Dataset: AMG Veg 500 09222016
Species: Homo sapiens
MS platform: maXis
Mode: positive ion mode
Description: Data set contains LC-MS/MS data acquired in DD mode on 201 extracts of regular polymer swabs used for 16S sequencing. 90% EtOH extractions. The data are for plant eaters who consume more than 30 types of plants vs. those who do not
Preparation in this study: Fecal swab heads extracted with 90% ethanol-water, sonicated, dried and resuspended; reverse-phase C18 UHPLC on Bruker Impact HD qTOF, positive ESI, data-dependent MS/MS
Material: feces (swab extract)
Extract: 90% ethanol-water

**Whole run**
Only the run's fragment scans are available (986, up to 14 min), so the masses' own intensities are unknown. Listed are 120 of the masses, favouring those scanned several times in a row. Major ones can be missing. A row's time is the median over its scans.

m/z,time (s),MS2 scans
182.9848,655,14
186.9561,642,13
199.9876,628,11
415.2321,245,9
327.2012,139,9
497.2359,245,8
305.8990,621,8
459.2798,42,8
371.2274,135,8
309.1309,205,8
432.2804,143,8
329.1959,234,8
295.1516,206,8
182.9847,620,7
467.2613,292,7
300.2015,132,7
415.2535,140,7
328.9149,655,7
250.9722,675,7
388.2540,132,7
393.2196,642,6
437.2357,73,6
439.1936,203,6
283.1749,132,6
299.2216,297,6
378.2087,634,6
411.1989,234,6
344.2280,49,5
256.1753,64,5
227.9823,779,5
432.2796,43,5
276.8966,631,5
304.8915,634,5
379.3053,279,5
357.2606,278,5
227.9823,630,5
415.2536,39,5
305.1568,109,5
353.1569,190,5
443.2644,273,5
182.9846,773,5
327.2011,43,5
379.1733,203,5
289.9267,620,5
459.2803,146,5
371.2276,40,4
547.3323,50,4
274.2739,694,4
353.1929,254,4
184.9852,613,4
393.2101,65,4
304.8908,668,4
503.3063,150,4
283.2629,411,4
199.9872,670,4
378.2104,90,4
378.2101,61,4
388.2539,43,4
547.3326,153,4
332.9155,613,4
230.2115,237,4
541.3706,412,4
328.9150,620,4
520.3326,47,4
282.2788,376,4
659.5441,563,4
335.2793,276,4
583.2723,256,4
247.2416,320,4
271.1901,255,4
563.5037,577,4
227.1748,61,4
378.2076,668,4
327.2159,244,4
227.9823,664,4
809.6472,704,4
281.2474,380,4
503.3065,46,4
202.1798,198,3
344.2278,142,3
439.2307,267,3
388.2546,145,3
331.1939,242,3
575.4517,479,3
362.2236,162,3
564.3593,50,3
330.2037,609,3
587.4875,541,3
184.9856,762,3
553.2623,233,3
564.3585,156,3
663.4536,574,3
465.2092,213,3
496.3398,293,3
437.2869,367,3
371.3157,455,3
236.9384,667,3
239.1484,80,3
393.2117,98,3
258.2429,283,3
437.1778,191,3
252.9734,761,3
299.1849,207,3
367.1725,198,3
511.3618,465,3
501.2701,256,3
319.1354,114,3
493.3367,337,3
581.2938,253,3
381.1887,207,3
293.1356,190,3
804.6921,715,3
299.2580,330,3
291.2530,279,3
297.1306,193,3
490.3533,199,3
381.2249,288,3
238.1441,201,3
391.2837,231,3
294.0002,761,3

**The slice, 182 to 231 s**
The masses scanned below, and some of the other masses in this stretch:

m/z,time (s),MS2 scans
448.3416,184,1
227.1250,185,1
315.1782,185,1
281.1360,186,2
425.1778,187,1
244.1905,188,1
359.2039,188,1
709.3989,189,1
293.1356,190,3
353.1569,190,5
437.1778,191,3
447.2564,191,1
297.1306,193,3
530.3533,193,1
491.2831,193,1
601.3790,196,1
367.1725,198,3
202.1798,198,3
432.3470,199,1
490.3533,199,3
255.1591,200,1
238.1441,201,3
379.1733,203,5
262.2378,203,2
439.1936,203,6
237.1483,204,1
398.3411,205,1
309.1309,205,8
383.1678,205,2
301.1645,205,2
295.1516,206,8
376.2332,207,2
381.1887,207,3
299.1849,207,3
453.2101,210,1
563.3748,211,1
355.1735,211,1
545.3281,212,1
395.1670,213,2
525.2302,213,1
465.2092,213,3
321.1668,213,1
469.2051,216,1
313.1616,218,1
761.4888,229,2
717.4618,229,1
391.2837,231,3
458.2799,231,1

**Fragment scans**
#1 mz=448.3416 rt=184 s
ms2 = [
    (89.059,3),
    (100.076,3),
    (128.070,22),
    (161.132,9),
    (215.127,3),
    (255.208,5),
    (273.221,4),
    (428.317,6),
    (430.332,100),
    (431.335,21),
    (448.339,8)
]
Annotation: The ion is C27H46NO4+.

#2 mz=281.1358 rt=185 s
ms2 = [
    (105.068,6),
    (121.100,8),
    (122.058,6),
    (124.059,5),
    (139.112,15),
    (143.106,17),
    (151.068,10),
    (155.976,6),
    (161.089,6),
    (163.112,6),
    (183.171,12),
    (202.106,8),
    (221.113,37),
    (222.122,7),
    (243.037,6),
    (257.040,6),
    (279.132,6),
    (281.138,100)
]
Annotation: Losses from the precursor: C2H4O2 to 221.113. Small ions: 143.106 C8H15O2+, 121.100 C9H13+.

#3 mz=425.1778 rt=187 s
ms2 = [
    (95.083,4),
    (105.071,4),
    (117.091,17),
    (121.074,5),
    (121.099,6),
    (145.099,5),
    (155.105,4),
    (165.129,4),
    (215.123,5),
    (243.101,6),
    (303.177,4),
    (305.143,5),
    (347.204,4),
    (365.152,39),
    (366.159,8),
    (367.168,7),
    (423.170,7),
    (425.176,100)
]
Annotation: Tentative composition C19H30NaO9+. A better scan would help confirm this.

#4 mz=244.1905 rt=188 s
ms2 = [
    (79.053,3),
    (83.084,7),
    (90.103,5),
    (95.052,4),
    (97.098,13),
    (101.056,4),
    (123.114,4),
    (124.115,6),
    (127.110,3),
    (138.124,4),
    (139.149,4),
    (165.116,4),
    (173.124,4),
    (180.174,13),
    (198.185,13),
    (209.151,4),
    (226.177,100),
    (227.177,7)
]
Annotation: The ion is C13H26NO3+. A better scan would help confirm this.

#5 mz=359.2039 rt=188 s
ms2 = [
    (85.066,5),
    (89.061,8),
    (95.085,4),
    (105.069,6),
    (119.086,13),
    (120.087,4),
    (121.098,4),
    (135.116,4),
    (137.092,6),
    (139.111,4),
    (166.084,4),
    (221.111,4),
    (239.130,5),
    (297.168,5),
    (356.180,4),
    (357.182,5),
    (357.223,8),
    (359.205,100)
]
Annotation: Small ions: 139.111 C9H15O+, 135.116 C10H15+, 105.069 C8H9+, 95.085 C7H11+.

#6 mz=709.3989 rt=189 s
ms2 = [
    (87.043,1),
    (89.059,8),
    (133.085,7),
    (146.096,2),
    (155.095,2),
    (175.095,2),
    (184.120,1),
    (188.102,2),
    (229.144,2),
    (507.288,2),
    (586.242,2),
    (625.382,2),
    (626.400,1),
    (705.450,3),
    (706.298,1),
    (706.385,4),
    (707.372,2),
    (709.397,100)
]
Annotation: Small ions: 146.096 C10H12N+, 133.085 C6H13O3+, 89.059 C4H9O2+. Often a marker: 133.085 (polyethylene glycol unit), 89.059 (polyethylene glycol unit); isomers are possible.

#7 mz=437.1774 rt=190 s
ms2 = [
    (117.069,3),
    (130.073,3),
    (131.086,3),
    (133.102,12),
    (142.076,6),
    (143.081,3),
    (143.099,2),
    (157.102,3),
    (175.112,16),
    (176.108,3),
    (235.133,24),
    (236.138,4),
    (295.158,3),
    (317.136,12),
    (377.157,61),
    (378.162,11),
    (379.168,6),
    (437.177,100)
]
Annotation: Tentative composition C20H30NaO9+. A better scan would help confirm this.

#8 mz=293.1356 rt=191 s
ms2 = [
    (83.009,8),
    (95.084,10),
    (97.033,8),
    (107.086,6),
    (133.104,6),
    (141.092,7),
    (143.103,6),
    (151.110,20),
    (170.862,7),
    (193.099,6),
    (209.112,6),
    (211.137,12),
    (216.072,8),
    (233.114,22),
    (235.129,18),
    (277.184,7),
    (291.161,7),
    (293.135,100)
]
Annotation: Tentative composition C14H22NaO5+.

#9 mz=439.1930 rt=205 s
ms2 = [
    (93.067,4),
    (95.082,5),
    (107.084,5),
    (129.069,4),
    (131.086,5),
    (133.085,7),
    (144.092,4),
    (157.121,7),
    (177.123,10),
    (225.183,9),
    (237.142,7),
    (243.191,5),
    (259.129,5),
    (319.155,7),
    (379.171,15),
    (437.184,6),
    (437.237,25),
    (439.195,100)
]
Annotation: Losses from the precursor: C2H4O2 to 379.171, C6H12O6 to 259.129. Small ions: 129.069 C10H9+, 107.084 C8H11+.

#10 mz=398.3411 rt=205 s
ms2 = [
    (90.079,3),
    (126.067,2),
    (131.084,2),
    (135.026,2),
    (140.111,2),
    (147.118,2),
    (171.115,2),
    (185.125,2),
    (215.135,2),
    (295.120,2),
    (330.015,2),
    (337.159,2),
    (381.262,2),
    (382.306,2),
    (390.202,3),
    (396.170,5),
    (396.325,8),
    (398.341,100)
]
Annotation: Tentative composition C27H44NO+.

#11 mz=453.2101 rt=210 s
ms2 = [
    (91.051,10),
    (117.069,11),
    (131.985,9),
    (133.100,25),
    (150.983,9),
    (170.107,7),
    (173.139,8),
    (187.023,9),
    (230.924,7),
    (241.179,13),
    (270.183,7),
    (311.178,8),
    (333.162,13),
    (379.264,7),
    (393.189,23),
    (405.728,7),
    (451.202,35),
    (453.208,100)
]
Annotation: Tentative composition C21H34NaO9+. A better scan would help confirm this.

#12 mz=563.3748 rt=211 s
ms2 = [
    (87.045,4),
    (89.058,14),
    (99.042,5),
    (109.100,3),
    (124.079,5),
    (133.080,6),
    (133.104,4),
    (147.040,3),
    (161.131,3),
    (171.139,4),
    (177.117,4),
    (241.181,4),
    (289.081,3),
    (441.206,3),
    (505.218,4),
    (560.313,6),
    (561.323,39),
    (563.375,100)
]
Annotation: Tentative composition C27H56NaO10+. This ion alone may not settle the call.

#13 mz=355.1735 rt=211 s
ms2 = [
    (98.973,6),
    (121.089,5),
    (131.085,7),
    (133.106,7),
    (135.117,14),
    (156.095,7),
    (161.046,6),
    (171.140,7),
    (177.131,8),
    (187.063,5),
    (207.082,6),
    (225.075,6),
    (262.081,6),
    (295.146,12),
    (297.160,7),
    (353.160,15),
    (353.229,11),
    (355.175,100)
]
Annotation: Small ions: 131.085 C10H11+.

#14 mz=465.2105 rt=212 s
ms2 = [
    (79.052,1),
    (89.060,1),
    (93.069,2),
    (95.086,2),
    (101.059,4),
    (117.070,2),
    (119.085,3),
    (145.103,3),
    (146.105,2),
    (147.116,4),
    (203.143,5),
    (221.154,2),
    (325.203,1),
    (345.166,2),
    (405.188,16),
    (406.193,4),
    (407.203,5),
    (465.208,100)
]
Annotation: Tentative composition C22H34NaO9+. A better scan would help confirm this.
Peak formulas, by exact mass: 89.060 C4H9O2+; 93.069 C7H9+; 95.086 C7H11+; 101.059 C5H9O2+; 117.070 C9H9+; 119.085 C9H11+; 147.116 C11H15+; 221.154 C14H21O2+; 465.208 precursor

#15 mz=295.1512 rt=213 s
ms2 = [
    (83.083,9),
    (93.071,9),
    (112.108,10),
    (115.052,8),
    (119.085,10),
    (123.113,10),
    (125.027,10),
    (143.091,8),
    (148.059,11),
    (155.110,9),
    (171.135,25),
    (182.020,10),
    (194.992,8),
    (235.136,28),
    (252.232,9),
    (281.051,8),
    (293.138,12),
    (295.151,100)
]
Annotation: Tentative composition C14H24NaO5+. A better scan would help confirm this.

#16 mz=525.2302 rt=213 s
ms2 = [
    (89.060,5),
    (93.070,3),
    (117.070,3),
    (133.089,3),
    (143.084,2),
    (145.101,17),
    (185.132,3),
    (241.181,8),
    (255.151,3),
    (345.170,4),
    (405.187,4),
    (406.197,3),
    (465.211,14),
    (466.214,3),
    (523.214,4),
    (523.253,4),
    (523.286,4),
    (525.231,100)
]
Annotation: Tentative composition C24H38NaO11+.
Peak formulas, by exact mass: 89.060 C4H9O2+; 93.070 C7H9+; 117.070 C9H9+; 143.084 C11H11+; 145.101 C11H13+; 185.132 C14H17+; 406.197 C22H30O7+•; 465.211 C24H33O9+; 525.231 precursor

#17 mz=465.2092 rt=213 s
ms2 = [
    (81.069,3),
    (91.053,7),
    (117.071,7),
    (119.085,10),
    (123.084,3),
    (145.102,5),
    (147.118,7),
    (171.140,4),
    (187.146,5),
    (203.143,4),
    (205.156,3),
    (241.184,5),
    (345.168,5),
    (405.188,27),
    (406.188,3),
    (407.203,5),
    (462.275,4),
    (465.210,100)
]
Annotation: Losses from the precursor: C2H4O2 to 405.188. Small ions: 119.085 C9H11+, 81.069 C6H9+.

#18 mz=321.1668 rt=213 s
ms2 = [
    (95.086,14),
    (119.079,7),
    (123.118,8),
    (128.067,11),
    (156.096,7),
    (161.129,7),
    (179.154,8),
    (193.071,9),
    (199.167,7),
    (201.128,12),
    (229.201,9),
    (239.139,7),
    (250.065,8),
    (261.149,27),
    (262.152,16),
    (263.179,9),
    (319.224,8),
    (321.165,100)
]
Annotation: Tentative composition C16H26NaO5+.

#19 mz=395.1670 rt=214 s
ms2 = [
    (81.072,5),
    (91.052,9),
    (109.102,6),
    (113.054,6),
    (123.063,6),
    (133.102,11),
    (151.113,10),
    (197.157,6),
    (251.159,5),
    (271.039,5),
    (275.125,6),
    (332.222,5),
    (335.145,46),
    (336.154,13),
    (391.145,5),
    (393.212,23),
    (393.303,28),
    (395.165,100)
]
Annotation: The ion is C18H28NaO8+.

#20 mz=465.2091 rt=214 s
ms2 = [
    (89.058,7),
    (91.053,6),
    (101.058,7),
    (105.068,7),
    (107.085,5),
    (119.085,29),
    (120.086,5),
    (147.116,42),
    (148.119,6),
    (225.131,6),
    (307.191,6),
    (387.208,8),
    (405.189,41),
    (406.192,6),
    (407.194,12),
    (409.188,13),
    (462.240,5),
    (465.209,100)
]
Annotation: Tentative composition C22H34NaO9+.
Peak formulas, by exact mass: 91.053 C7H7+; 105.068 C8H9+; 107.085 C8H11+; 119.085 C9H11+; 147.116 C11H15+; 225.131 C9H21O6+; 405.189 C22H29O7+; 465.209 precursor

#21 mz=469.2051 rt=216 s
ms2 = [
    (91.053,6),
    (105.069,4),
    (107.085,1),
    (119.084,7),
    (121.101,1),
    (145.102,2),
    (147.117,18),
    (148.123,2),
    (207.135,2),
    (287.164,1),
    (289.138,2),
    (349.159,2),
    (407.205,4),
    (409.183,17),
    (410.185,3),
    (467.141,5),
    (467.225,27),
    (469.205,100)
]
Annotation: Losses from the precursor: C2H4O2 to 409.183. Small ions: 147.117 C11H15+, 121.101 C9H13+, 119.084 C9H11+, 107.085 C8H11+, 105.069 C8H9+, 91.053 C7H7+. Often a marker: 91.053 (benzyl or tropylium); isomers are possible.

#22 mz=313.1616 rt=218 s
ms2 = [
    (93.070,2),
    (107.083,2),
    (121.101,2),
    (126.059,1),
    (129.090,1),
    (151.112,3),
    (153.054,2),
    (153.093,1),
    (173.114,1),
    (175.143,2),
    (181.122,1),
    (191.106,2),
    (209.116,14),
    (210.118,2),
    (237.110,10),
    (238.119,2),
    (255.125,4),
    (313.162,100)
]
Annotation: Tentative composition C14H26NaO6+. A better scan would help confirm this.

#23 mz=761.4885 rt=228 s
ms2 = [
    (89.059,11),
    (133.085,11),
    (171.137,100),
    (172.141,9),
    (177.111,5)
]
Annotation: Tentatively CCCCCCCC(=O)OCCOCCOCCOCCOCCOCCOCCOCCOCCOCCOCCOCCOCCOCCO (C36H72O16, [M+H]+).
Peak formulas, by exact mass: 89.059 C4H9O2+; 133.085 C6H13O3+; 171.137 C10H19O2+; 177.111 C8H17O4+
Structure candidates for C36H72O16 [M+H]+, most likely first: CCCCCCCC(=O)OCCOCCOCCOCCOCCOCCOCCOCCOCCOCCOCCOCCOCCOCCO 70%; CCCCC(CC)C(=O)OCCOCCOCCOCCOCCOCCOCCOCCOCCOCCOCCOCCOCCOCCO 6%; other 24%

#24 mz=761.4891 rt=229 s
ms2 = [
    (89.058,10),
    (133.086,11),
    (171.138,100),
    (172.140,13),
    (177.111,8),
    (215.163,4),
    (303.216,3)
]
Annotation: Tentatively CCCCCCCC(=O)OCCOCCOCCOCCOCCOCCOCCOCCOCCOCCOCCOCCOCCOCCO (C36H72O16, [M+H]+).
Peak formulas, by exact mass: 89.058 C4H9O2+; 133.086 C6H13O3+; 171.138 C10H19O2+; 177.111 C8H17O4+; 215.163 C12H23O3+
Structure candidates for C36H72O16 [M+H]+, most likely first: CCCCCCCC(=O)OCCOCCOCCOCCOCCOCCOCCOCCOCCOCCOCCOCCOCCOCCO 70%; CCCCC(CC)C(=O)OCCOCCOCCOCCOCCOCCOCCOCCOCCOCCOCCOCCOCCOCCO 6%; other 24%

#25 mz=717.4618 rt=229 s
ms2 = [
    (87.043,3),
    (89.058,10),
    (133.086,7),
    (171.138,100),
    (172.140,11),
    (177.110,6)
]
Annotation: Small ions: 171.138 C10H19O2+, 133.086 C6H13O3+.

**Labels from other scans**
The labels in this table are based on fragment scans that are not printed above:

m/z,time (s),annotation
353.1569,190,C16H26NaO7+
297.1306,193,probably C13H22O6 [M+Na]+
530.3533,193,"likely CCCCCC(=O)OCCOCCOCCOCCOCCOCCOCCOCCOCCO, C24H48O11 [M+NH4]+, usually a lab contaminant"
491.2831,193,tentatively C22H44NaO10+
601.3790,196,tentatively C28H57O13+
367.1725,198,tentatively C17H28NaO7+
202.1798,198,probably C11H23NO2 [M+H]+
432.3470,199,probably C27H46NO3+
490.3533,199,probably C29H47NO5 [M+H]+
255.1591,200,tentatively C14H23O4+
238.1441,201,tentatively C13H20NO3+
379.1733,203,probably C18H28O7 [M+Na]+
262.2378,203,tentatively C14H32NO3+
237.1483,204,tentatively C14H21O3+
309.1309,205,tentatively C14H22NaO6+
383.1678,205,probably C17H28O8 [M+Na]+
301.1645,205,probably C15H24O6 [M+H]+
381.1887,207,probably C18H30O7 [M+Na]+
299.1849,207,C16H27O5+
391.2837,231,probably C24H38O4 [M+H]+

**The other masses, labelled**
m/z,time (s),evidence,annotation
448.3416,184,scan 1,probably C27H46NO4+
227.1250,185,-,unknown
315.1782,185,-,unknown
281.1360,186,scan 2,unknown
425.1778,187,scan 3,tentatively C19H30NaO9+
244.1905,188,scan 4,probably C13H26NO3+
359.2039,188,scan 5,unknown
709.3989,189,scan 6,unknown
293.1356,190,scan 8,tentatively C14H22NaO5+
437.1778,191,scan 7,tentatively C20H30NaO9+
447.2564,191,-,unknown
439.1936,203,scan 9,unknown
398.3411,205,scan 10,tentatively C27H44NO+
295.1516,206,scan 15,tentatively C14H24NaO5+
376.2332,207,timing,probably [M+NH4]+ of the molecule that gives 381.1887 (C18H30O7)
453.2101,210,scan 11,tentatively C21H34NaO9+
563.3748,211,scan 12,tentatively C27H56NaO10+
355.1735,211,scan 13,unknown
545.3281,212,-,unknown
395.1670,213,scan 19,probably C18H28NaO8+
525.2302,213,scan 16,tentatively C24H38NaO11+
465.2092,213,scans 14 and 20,tentatively C22H34NaO9+
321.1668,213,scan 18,tentatively C16H26NaO5+
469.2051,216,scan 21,unknown
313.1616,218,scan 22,tentatively C14H26NaO6+
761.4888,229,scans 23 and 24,"tentatively CCCCCCCC(=O)OCCOCCOCCOCCOCCOCCOCCOCCOCCOCCOCCOCCOCCOCCO, C36H72O16 [M+H]+, usually a lab contaminant"
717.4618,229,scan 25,unknown
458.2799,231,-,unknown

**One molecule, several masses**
- At 207 s, 2 masses probably come from one molecule, C18H30O7: 381.1887 [M+Na]+ and 376.2332 [M+NH4]+.